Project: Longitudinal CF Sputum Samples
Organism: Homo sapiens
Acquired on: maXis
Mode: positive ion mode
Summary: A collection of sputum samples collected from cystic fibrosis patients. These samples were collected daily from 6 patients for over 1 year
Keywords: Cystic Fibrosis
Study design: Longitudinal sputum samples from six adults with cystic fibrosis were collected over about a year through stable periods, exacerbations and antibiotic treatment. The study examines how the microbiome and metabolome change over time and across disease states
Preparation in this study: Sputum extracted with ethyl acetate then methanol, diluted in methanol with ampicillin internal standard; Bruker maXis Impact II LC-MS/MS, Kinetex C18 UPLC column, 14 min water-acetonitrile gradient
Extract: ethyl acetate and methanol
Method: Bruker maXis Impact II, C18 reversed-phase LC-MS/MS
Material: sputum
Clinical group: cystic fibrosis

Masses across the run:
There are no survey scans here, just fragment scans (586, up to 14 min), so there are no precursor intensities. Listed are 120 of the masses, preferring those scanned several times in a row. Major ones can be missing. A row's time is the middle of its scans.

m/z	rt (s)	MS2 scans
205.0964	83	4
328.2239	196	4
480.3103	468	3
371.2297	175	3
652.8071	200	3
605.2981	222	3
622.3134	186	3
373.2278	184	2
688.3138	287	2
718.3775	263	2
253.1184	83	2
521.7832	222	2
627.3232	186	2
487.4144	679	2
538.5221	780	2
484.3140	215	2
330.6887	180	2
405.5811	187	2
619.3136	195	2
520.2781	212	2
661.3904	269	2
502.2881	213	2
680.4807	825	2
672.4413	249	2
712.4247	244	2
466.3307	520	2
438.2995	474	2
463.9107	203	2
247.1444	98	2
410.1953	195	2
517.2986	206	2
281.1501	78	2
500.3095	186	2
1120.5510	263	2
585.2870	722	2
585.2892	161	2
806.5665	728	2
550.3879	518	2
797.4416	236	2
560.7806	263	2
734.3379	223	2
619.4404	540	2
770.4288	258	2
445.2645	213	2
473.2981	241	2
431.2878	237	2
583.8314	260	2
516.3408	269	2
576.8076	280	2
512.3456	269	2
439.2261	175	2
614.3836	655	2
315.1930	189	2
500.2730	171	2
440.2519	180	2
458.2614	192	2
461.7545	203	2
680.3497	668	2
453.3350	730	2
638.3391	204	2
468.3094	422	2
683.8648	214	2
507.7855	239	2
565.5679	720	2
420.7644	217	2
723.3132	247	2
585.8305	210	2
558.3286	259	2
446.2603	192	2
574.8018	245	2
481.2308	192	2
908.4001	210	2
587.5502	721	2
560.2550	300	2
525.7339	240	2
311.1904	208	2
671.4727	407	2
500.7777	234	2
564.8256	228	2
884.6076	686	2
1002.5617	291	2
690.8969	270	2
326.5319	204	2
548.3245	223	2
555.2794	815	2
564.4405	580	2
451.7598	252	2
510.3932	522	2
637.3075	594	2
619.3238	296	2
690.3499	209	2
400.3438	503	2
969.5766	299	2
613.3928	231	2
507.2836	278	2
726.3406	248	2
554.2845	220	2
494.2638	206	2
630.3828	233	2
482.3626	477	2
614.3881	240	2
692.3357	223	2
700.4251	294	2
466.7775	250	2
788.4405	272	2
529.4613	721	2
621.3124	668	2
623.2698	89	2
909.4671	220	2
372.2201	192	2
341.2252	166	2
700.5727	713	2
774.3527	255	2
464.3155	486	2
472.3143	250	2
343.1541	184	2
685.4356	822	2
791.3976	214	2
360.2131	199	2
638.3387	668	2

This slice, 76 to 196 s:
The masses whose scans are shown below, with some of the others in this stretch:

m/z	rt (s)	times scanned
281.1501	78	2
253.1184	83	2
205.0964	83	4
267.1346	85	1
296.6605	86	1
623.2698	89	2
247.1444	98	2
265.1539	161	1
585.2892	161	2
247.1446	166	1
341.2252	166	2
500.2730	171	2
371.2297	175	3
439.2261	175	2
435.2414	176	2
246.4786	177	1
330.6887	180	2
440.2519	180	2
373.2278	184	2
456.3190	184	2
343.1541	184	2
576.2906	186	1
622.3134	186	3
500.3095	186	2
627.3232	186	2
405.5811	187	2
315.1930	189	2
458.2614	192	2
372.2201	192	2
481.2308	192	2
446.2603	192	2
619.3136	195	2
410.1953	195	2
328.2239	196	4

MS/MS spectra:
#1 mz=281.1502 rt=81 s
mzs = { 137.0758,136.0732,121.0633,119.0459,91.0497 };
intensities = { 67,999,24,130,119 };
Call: Assigned ions: 119.0459 C3H7N2O3+, 91.0497 C2H7N2O2+. Level 2: Tyrosyl-Valine | C14H20N2O4 | [M+H]+ | c1cc(O)ccc1CC(N)C(=O)NC(C(=O)O)C(C)C

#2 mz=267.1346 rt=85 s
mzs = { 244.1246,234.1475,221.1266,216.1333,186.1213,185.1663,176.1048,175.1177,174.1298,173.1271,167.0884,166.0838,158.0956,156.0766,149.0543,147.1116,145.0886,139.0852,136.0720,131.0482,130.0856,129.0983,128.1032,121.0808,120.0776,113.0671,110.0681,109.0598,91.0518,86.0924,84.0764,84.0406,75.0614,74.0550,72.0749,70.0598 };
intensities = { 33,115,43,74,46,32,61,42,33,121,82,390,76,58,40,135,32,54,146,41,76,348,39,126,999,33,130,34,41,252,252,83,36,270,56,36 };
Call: Assigned product ions: 158.0956 C11H12N+, 147.1116 C6H15N2O2+, 131.0482 C9H7O+, 130.0856 C6H12NO2+. C13H19N2O4+; most likely C13H18N2O4 as [M+H]+. No structure assigned.

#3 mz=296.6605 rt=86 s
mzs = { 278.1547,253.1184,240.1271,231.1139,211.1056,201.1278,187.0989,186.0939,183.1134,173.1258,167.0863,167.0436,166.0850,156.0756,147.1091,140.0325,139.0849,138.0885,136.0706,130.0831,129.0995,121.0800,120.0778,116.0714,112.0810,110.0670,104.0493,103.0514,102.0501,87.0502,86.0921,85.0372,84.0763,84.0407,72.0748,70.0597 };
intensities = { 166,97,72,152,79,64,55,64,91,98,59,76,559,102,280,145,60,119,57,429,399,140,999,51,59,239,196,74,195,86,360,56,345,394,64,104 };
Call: No confident formula. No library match.

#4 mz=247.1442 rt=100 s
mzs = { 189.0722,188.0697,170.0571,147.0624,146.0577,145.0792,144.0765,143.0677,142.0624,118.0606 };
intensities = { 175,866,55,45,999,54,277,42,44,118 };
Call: Putatively Hypaphorine (C14H18N2O2, [M+H]+): [N+](C)(C)(C)C(Cc1c[nH]c2ccccc12)C(=O)[O-] No standard was run, so an isomer is possible.

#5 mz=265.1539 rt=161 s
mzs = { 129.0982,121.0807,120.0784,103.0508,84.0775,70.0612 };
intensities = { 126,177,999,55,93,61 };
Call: C14H21N2O3+; most likely C14H20N2O3 as [M+H]+. No structure assigned. This scan alone may not settle the call. (p = 0.70).
Structure candidates for C14H20N2O3 [M+H]+, most likely first:
  Phenylalanylvaline, CC(C)C(NC(=O)C(N)Cc1ccccc1)C(=O)O (12%)
  something else (88%)

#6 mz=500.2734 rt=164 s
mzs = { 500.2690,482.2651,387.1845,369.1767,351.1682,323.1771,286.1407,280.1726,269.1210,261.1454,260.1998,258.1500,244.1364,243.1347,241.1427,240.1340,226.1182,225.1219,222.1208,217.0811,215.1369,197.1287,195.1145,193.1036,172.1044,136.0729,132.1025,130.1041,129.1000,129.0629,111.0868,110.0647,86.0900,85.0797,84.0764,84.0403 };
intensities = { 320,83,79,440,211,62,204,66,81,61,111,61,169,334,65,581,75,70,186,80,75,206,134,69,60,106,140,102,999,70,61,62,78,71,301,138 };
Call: Ion formula probably C22H38N5O8+. This scan alone may not settle the call. (p = 0.73)

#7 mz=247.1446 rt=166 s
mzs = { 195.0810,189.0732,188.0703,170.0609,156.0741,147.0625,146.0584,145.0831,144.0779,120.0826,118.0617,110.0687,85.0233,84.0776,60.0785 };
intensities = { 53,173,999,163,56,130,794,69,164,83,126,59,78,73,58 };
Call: Losses from the precursor: C3H9N to 188.0703. Ion formula C14H19N2O2+; adduct and structure open. This scan alone may not settle the call. Much of the strong signal is not assigned to this ion.

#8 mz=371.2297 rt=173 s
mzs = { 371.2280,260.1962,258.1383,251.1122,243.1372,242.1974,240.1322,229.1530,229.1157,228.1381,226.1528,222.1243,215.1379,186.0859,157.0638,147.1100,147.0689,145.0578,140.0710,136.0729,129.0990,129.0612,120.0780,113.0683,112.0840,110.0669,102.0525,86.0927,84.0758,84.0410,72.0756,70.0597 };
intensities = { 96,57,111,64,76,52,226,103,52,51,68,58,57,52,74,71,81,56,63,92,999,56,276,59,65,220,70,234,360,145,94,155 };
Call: Ion formula C17H31N4O5+; adduct and structure open. This scan alone may not settle the call.

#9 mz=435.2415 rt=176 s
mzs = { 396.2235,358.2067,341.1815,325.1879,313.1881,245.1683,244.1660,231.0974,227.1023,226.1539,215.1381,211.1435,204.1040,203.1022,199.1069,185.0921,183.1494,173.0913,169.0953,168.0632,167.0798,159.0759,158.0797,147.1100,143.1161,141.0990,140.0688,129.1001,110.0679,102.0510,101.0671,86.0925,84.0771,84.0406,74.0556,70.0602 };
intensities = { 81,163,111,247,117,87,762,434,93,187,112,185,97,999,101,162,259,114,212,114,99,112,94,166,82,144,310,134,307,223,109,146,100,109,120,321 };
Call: Reads as magnesium adduct ion (MgC15H38N3O8Na+). (p = 0.59)

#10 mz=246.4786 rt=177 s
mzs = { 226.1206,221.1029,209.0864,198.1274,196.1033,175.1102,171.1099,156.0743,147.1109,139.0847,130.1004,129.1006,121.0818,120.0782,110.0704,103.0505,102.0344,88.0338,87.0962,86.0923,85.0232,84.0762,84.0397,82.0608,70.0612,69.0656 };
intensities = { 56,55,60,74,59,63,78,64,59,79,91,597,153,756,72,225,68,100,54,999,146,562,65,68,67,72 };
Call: No confident formula. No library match.

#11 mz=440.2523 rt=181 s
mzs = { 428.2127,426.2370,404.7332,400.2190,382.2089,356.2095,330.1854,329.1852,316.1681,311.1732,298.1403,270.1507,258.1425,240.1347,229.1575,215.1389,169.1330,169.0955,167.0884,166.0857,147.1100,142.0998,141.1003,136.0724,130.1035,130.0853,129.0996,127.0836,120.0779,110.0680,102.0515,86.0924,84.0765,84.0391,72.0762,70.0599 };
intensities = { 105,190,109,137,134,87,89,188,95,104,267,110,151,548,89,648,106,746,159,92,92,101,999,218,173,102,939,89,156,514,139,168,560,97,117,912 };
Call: Ion formula probably C20H34N5O6+. The call may need more than this one scan.

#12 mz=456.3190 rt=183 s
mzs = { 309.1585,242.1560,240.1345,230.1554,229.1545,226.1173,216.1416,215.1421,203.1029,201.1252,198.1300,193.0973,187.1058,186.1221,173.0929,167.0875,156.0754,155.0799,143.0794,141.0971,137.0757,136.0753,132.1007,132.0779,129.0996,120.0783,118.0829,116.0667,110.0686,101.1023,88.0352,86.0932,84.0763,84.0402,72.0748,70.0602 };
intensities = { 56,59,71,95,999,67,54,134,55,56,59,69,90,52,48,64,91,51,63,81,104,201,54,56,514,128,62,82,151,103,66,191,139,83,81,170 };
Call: Ion formula probably C22H42N5O5+. (p = 0.56)

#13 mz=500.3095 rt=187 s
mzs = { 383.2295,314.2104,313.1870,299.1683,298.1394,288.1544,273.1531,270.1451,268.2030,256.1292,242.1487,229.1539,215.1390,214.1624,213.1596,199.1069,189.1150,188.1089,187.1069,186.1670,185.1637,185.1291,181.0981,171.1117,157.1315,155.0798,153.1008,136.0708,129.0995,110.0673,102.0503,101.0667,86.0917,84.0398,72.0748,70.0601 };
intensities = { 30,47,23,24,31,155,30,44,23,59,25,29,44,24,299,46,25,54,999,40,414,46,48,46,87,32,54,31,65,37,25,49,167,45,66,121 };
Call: Assigned ions: 314.2104 C20H28NO2+, 288.1544 C12H22N3O5+, 256.1292 C11H18N3O4+, 213.1596 C11H21N2O2+, 187.1069 C8H15N2O3+, 185.1637 C10H21N2O+. C23H42N5O7+; most likely C23H41N5O7 as [M+H]+. No structure assigned. (p = 0.99). Likely class: Polypeptides.
Structure candidates for C23H41N5O7 [M+H]+, most likely first:
  CCC(C)C(NC(=O)C(N)C(C)C)C(=O)NC(C(=O)N1CCCC1C(=O)NC(C)C(=O)O)C(C)O (in silico) (5%)
  CC(C)CC(NC(=O)C(N)C(C)C)C(=O)NC(C(=O)N1CCCC1C(=O)NC(C)C(=O)O)C(C)O (in silico) (3%)
  CC(C)CC(N)C(=O)NC(C(=O)NC(C(=O)N1CCCC1C(=O)NC(C)C(=O)O)C(C)O)C(C)C (in silico) (3%)
  something else (89%)

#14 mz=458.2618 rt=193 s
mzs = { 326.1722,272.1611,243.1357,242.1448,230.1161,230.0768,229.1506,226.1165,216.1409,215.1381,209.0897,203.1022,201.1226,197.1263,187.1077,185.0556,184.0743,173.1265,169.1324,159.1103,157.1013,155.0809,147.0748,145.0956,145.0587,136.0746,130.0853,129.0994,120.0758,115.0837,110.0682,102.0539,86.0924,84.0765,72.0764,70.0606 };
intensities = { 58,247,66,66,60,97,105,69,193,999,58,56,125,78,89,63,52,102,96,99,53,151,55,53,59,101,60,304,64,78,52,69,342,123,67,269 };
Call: Low-mass fragments fit 157.1013 C12H13+, 102.0539 C4H8NO2+. No confident formula. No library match.

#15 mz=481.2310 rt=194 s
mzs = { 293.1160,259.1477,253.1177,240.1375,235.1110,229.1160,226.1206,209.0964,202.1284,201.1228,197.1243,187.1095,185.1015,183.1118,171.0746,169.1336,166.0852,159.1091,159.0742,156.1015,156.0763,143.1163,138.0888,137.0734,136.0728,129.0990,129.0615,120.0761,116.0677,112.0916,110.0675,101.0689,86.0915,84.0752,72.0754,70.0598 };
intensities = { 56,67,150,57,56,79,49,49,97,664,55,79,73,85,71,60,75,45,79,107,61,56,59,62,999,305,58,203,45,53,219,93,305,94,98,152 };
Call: Fragment formulas: 253.1177 C12H17N2O4+, 201.1228 C9H17N2O3+, 156.1015 C8H14NO2+. C22H33N4O8+; most likely C22H32N4O8 as [M+H]+. No structure assigned. (p = 0.93).
Structure candidates for C22H32N4O8 [M+H]+, most likely first:
  CC(C)CC(NC(=O)C(N)CC(=O)O)C(=O)NC(Cc1ccc(O)cc1)C(=O)NC(C)C(=O)O (in silico) (9%)
  CCC(C)C(NC(=O)C(N)CC(=O)O)C(=O)NC(Cc1ccc(O)cc1)C(=O)NC(C)C(=O)O (in silico) (6%)
  something else (85%)

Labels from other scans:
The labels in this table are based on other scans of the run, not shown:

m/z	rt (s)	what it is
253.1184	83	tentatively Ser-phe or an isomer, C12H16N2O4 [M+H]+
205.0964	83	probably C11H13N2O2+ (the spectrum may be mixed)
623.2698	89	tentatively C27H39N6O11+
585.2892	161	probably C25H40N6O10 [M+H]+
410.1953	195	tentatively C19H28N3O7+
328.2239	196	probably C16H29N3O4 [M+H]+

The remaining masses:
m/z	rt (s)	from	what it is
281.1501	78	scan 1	putatively Tyrosyl-Valine, C14H20N2O4 [M+H]+
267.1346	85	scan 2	probably C13H18N2O4 [M+H]+
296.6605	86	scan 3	unlabelled
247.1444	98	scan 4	putatively Hypaphorine, C14H18N2O2 [M+H]+
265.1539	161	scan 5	probably C14H20N2O3 [M+H]+
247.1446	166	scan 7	probably C14H19N2O2+ (the spectrum may be mixed)
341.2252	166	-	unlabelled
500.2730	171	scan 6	tentatively C22H38N5O8+
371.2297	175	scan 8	probably C17H31N4O5+
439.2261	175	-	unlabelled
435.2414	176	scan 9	probably a magnesium adduct ion
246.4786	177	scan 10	unlabelled
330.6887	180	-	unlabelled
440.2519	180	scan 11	tentatively C20H34N5O6+
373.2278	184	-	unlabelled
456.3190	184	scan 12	tentatively C22H42N5O5+
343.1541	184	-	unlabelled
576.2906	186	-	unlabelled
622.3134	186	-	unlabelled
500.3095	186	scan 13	probably C23H41N5O7 [M+H]+
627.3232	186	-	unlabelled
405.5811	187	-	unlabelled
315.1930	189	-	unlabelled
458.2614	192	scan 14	unlabelled
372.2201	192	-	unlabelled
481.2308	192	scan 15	probably C22H32N4O8 [M+H]+
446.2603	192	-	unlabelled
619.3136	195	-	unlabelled